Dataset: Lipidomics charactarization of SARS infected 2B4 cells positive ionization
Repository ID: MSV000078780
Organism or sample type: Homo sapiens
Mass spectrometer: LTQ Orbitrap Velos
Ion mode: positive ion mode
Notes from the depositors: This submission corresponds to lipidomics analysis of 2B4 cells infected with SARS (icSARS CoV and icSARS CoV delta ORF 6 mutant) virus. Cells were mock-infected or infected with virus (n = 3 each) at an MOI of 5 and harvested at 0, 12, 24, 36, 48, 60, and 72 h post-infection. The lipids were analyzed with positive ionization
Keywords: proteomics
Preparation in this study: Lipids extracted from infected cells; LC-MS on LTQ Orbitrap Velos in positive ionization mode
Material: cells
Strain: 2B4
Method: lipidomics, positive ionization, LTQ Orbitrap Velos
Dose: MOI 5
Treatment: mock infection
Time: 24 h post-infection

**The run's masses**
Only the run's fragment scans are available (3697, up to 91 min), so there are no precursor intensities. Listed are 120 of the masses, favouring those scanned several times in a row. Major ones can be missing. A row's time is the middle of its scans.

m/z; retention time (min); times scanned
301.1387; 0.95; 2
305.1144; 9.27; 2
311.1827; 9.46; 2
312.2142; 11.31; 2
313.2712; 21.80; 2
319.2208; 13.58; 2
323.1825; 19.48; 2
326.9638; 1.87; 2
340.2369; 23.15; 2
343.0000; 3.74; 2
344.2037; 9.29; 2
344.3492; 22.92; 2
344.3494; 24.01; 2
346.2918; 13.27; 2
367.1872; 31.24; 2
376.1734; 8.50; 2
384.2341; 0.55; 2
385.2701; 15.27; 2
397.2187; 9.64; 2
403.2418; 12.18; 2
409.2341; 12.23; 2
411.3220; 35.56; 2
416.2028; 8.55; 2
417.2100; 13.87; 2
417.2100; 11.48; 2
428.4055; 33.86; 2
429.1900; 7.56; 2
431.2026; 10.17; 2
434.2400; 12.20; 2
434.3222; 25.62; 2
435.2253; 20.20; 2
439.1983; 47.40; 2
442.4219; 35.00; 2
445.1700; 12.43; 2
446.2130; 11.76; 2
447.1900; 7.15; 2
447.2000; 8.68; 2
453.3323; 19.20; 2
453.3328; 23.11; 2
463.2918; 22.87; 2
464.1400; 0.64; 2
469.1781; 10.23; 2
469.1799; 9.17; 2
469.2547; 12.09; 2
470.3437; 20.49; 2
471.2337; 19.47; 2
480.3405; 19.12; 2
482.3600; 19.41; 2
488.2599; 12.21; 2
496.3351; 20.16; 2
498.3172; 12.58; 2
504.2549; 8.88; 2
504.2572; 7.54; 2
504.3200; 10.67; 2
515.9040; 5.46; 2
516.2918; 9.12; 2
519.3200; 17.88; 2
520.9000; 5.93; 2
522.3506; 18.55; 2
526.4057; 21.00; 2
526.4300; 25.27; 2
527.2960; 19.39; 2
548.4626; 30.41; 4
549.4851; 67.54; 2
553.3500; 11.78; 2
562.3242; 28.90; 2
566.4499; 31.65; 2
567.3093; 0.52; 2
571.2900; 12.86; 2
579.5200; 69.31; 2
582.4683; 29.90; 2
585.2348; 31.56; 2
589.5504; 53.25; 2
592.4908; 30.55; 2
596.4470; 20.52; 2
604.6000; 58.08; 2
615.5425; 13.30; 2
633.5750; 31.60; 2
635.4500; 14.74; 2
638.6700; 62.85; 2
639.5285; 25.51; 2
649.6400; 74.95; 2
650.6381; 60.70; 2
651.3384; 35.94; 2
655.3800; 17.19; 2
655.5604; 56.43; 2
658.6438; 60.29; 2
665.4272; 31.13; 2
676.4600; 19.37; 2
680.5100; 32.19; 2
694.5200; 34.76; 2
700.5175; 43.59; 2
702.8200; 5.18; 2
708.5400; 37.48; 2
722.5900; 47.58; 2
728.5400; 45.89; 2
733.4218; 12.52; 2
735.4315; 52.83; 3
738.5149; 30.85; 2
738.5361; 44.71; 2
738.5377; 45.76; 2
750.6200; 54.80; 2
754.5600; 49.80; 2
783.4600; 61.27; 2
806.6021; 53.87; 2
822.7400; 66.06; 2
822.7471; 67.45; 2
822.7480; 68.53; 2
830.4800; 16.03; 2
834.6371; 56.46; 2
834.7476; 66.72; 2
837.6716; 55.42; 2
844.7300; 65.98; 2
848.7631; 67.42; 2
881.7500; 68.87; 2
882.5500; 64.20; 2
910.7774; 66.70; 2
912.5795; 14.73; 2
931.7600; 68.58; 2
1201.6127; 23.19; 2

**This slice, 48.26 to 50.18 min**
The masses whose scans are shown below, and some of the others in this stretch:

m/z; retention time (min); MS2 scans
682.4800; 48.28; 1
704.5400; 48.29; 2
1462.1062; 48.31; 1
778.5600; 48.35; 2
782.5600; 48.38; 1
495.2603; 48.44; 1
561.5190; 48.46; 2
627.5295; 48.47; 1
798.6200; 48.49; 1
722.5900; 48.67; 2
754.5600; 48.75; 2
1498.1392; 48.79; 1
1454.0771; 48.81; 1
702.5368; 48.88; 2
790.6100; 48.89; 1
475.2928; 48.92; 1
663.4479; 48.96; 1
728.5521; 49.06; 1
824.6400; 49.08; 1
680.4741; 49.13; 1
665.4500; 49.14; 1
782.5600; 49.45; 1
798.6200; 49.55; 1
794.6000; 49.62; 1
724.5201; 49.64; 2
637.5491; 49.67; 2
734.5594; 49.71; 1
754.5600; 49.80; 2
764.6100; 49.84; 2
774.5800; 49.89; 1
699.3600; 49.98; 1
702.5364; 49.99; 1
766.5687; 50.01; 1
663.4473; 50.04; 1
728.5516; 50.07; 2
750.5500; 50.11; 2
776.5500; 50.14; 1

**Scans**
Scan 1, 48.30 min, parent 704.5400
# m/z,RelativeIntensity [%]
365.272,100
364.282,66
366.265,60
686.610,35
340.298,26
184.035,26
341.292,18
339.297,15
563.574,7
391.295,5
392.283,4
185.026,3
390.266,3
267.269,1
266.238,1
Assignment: Best ion formula, uncertain: C42H74NO7+. A better scan would help confirm this.

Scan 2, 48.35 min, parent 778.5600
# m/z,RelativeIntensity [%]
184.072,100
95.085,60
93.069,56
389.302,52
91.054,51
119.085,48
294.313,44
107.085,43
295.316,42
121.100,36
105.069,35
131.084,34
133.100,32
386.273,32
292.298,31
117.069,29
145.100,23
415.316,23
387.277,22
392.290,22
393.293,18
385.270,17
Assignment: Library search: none. No confident formula. Small ions: 145.100 C11H13+, 133.100 C10H13+, 131.084 C10H11+, 121.100 C9H13+, 119.085 C9H11+, 117.069 C9H9+, 107.085 C8H11+, 105.069 C8H9+, 95.085 C7H11+, 93.069 C7H9+, 91.054 C7H7+.

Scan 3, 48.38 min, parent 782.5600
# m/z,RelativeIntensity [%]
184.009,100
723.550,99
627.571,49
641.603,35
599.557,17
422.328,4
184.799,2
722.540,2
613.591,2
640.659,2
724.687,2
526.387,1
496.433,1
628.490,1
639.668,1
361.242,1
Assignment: Best ion formula, uncertain: C44H81NO8P+. A better scan would help confirm this.

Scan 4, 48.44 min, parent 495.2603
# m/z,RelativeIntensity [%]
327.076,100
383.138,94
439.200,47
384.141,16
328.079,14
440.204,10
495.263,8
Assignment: Tentatively tris(4-tert-butylphenyl) phosphate, CC(C)(C)c1ccc(OP(=O)(Oc2ccc(C(C)(C)C)cc2)Oc2ccc(C(C)(C)C)cc2)cc1 or a related isomer (C30H39O4P, [M+H]+).
Annotated peaks: 327.076: C18H16O4P+ (loss of C12H24); 383.138: C22H24O4P+ (loss of C8H16); 439.200: C26H32O4P+ (loss of C4H8); 495.263: C30H40O4P+ (precursor)
Chance of each structure for C30H39O4P [M+H]+: tris(4-tert-butylphenyl) phosphate, CC(C)(C)c1ccc(OP(=O)(Oc2ccc(C(C)(C)C)cc2)Oc2ccc(C(C)(C)C)cc2)cc1 0.33; Tris(tert-butylphenyl) phosphate, CC(C)(C)c1ccccc1OP(=O)(Oc1ccccc1C(C)(C)C)Oc1ccccc1C(C)(C)C 0.09; tris[4-(2-methylpropyl)phenyl] phosphate, CC(C)Cc1ccc(OP(=O)(Oc2ccc(CC(C)C)cc2)Oc2ccc(CC(C)C)cc2)cc1 0.06; not listed 0.52

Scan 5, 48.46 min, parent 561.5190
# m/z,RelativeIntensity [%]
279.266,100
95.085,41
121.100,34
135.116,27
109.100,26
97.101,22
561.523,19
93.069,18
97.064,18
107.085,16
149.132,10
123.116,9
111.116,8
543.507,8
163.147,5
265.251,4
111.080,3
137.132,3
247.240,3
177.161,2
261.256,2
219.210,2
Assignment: Best ion formula, uncertain: C37H69O3+.
Annotated peaks: 93.069: C7H9+; 95.085: C7H11+; 97.064: C6H9O+; 97.101: C7H13+; 107.085: C8H11+; 109.100: C8H13+; 111.116: C8H15+; 121.100: C9H13+; 123.116: C9H15+; 135.116: C10H15+; 149.132: C11H17+; 163.147: C12H19+; 279.266: C19H35O+; 543.507: C37H67O2+ (loss of H2O); 561.523: C37H69O3+ (precursor)

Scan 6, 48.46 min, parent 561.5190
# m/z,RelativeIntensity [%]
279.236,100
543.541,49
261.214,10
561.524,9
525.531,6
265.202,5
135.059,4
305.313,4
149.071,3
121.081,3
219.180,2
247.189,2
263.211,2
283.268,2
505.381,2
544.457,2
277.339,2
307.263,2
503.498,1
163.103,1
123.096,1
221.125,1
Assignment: Best ion formula, uncertain: C37H69O3+. A better scan would help confirm this. Some main peaks are unassigned, so the spectrum may be mixed.

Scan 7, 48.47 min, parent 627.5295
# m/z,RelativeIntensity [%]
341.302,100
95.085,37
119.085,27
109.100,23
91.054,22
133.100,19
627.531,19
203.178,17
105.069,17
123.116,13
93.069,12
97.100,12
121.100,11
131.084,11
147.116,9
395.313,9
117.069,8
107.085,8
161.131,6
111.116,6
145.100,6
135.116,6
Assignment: Likely formula C41H72O5 ([M+H-H2O]+, ion C41H71O4+). Likely class: Glycerolipids.
Annotated peaks: 91.054: C7H7+; 93.069: C7H9+; 95.085: C7H11+; 97.100: C7H13+; 105.069: C8H9+; 107.085: C8H11+; 109.100: C8H13+; 111.116: C8H15+; 117.069: C9H9+; 119.085: C9H11+; 121.100: C9H13+; 123.116: C9H15+; 131.084: C10H11+; 133.100: C10H13+; 135.116: C10H15+; 145.100: C11H13+; 147.116: C11H15+; 161.131: C12H17+; 203.178: C15H23+; 341.302: C21H41O3+; 395.313: C24H43O4+; 627.531: C41H71O4+ (precursor)

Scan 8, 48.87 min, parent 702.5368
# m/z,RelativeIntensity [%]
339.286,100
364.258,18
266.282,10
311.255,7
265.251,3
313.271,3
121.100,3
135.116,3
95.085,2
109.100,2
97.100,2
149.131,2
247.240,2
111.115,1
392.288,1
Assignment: Likely formula C39H76NO7P ([M+H]+, ion C39H77NO7P+).
Annotated peaks: 266.282: C18H36N+; 311.255: C19H35O3+; 339.286: C21H39O3+; 364.258: C18H39NO4P+

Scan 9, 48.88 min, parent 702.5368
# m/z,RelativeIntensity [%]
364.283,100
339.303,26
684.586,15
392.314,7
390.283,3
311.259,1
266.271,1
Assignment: Best ion formula, uncertain: C39H77NO7P+. Likely class: Glycerophospholipids.
Annotated peaks: 339.303: C25H39+; 364.283: C22H38NO3+; 392.314: C24H42NO3+

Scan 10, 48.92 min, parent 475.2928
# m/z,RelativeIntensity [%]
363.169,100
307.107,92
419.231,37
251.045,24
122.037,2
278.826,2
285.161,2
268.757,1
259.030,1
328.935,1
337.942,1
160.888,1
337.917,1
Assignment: Likely formula C28H43O4P ([M+H]+, ion C28H44O4P+).
Annotated peaks: 251.045: C12H12O4P+; 307.107: C16H20O4P+ (loss of C12H24); 363.169: C20H28O4P+ (loss of C8H16); 419.231: C24H36O4P+ (loss of C4H8)
Chance of each structure for C28H43O4P [M+H]+: bis(2,4-ditert-butylphenyl) hydrogen phosphate, CC(C)(C)c1ccc(OP(=O)(O)Oc2ccc(C(C)(C)C)cc2C(C)(C)C)c(C(C)(C)C)c1 0.36; not listed 0.64

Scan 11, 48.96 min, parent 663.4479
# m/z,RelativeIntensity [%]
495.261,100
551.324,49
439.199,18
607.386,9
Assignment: Likely Tris(2,4-di-tert-butylphenyl)phosphate, CC(C)(C)c1ccc(OP(=O)(Oc2ccc(C(C)(C)C)cc2C(C)(C)C)Oc2ccc(C(C)(C)C)cc2C(C)(C)C)c(C(C)(C)C)c1 or a close isomer (C42H63O4P, [M+H]+).
Annotated peaks: 439.199: C26H32O4P+; 495.261: C30H40O4P+ (loss of C12H24); 551.324: C34H48O4P+ (loss of C8H16); 607.386: C38H56O4P+ (loss of C4H8)
Chance of each structure for C42H63O4P [M+H]+: Tris(2,4-di-tert-butylphenyl)phosphate, CC(C)(C)c1ccc(OP(=O)(Oc2ccc(C(C)(C)C)cc2C(C)(C)C)Oc2ccc(C(C)(C)C)cc2C(C)(C)C)c(C(C)(C)C)c1 0.40; tris(3,5-ditert-butylphenyl) phosphate, CC(C)(C)c1cc(OP(=O)(Oc2cc(C(C)(C)C)cc(C(C)(C)C)c2)Oc2cc(C(C)(C)C)cc(C(C)(C)C)c2)cc(C(C)(C)C)c1 0.04; not listed 0.56

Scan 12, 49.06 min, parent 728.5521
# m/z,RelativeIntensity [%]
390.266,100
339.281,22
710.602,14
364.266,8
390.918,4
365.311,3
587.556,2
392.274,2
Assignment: Best ion formula, uncertain: C41H79NO7P+. Likely class: Glycerophospholipids.

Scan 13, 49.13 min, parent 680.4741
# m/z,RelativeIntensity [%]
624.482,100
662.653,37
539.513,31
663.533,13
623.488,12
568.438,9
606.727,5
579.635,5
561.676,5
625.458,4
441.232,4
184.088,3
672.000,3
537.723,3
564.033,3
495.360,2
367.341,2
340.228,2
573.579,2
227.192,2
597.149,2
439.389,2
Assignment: Best ion formula, uncertain: C42H67NO4P+. This ion alone may not settle the call. Some main peaks are unassigned, so the spectrum may be mixed.

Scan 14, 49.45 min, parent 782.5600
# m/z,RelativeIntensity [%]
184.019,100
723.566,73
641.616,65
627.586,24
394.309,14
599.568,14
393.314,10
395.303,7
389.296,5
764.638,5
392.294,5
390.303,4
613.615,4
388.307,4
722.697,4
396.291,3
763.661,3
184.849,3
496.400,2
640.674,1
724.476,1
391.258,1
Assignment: Best ion formula, uncertain: C42H82NNaO8P+. A better scan would help confirm this.

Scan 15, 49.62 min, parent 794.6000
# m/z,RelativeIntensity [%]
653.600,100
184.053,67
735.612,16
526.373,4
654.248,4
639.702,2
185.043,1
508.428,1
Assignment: Best ion formula, uncertain: C46H85NO7P+. A better scan would help confirm this.

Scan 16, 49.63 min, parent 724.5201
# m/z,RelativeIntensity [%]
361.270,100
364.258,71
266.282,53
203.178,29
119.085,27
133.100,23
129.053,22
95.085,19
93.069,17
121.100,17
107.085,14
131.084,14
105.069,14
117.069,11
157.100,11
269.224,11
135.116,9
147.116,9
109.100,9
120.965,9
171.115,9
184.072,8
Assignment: The ion is C41H75NO7P+. Likely class: Glycerophospholipids.
Annotated peaks: 93.069: C7H9+; 95.085: C7H11+; 105.069: C8H9+; 107.085: C8H11+; 109.100: C8H13+; 117.069: C9H9+; 119.085: C9H11+; 121.100: C9H13+; 129.053: C6H9O3+; 131.084: C10H11+; 133.100: C10H13+; 135.116: C10H15+; 147.116: C11H15+; 157.100: C12H13+; 171.115: C13H15+; 184.072: C5H15NO4P+; 203.178: C15H23+; 266.282: C18H36N+; 269.224: C20H29+; 361.270: C23H37O3+; 364.258: C18H39NO4P+

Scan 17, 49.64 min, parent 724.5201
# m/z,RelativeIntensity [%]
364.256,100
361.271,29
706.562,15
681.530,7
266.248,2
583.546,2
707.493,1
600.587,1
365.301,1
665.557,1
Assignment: The ion is C41H75NO7P+. A better scan would help confirm this.

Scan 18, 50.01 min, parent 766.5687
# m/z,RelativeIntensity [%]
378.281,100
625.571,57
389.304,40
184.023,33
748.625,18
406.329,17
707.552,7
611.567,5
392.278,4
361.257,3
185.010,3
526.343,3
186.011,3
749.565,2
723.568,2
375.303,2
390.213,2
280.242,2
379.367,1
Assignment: Best ion formula, uncertain: C44H81NO7P+.

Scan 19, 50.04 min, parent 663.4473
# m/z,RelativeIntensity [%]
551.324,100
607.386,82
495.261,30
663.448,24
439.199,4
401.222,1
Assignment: [M+H]+ of C42H63O4P; best candidate, uncertain: Tris(2,4-di-tert-butylphenyl)phosphate, CC(C)(C)c1ccc(OP(=O)(Oc2ccc(C(C)(C)C)cc2C(C)(C)C)Oc2ccc(C(C)(C)C)cc2C(C)(C)C)c(C(C)(C)C)c1. Likely class: Organic phosphoric acids and derivatives.
Annotated peaks: 439.199: C26H32O4P+; 495.261: C30H40O4P+ (loss of C12H24); 551.324: C34H48O4P+ (loss of C8H16); 607.386: C38H56O4P+ (loss of C4H8); 663.448: C42H64O4P+ (precursor)
Chance of each structure for C42H63O4P [M+H]+: Tris(2,4-di-tert-butylphenyl)phosphate, CC(C)(C)c1ccc(OP(=O)(Oc2ccc(C(C)(C)C)cc2C(C)(C)C)Oc2ccc(C(C)(C)C)cc2C(C)(C)C)c(C(C)(C)C)c1 0.50; not listed 0.50

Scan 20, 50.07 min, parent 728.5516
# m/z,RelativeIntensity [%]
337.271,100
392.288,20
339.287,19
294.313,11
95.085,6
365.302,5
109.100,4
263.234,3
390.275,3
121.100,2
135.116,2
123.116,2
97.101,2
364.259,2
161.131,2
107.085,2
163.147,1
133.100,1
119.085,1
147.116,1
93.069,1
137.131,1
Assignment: The ion is C41H79NO7P+.
Annotated peaks: 95.085: C7H11+; 109.100: C8H13+; 294.313: C20H40N+; 337.271: C21H37O3+; 339.287: C21H39O3+; 365.302: C23H41O3+; 392.288: C20H43NO4P+

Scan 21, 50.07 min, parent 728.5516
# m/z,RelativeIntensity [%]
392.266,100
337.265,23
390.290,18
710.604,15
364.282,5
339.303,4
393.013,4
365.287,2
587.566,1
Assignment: Likely formula C41H78NO7P ([M+H]+, ion C41H79NO7P+). A better scan would help confirm this.
Annotated peaks: 339.303: C25H39+; 364.282: C22H38NO3+

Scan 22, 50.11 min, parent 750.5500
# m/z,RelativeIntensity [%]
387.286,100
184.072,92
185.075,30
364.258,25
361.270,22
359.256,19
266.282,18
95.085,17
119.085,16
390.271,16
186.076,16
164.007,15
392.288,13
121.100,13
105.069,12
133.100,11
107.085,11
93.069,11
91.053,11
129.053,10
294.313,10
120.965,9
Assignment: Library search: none. No confident formula. Small ions: 133.100 C10H13+, 121.100 C9H13+, 119.085 C9H11+, 107.085 C8H11+, 105.069 C8H9+, 95.085 C7H11+, 93.069 C7H9+, 91.053 C7H7+.

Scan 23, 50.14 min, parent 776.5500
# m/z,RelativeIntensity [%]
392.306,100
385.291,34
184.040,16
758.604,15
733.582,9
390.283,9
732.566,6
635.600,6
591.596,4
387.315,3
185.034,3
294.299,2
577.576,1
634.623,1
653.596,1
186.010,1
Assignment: Best ion formula, uncertain: C45H79NO7P+. A better scan would help confirm this.
Annotated peaks: 732.566: C44H79NO5P+ (loss of CO2)

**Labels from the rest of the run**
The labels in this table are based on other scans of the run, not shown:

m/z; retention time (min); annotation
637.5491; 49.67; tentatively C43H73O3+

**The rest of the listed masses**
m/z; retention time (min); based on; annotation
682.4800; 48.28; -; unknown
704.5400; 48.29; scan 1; tentatively C42H74NO7+
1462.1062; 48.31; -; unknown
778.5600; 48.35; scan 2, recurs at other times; unknown (perhaps background, or a peak's tail)
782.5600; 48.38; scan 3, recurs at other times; tentatively C44H81NO8P+ (perhaps background, or a peak's tail)
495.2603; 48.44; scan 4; tentatively tris(4-tert-butylphenyl) phosphate or an isomer, C30H39O4P [M+H]+, usually a lab contaminant
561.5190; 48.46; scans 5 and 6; tentatively C37H69O3+
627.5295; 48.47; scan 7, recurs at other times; probably C41H72O5 [M+H-H2O]+ (perhaps background, or a peak's tail)
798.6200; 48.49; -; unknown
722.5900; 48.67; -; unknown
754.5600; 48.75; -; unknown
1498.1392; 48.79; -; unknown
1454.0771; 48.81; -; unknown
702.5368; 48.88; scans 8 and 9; probably C39H76NO7P [M+H]+
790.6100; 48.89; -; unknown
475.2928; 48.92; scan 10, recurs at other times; probably C28H43O4P [M+H]+ (perhaps background, or a peak's tail)
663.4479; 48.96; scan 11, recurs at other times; likely Tris(2,4-di-tert-butylphenyl)phosphate or an isomer, C42H63O4P [M+H]+, usually a lab contaminant (perhaps background, or a peak's tail)
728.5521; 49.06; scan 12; tentatively C41H79NO7P+
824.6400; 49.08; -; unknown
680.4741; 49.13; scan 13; tentatively C42H67NO4P+ (the spectrum may be mixed)
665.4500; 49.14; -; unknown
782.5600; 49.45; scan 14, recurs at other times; tentatively C42H82NNaO8P+ (perhaps background, or a peak's tail)
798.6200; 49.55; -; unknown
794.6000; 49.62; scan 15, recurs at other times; tentatively C46H85NO7P+ (perhaps background, or a peak's tail)
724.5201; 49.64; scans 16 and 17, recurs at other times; C41H75NO7P+ (perhaps background, or a peak's tail)
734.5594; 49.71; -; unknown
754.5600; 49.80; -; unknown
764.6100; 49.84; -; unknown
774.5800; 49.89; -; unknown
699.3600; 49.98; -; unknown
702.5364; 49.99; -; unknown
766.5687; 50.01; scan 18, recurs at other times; tentatively C44H81NO7P+ (perhaps background, or a peak's tail)
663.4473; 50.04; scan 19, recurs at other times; tentatively Tris(2,4-di-tert-butylphenyl)phosphate, C42H63O4P [M+H]+, usually a lab contaminant (perhaps background, or a peak's tail)
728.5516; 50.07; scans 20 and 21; probably C41H78NO7P [M+H]+
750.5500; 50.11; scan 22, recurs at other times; unknown (perhaps background, or a peak's tail)
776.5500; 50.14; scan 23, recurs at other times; tentatively C45H79NO7P+ (perhaps background, or a peak's tail)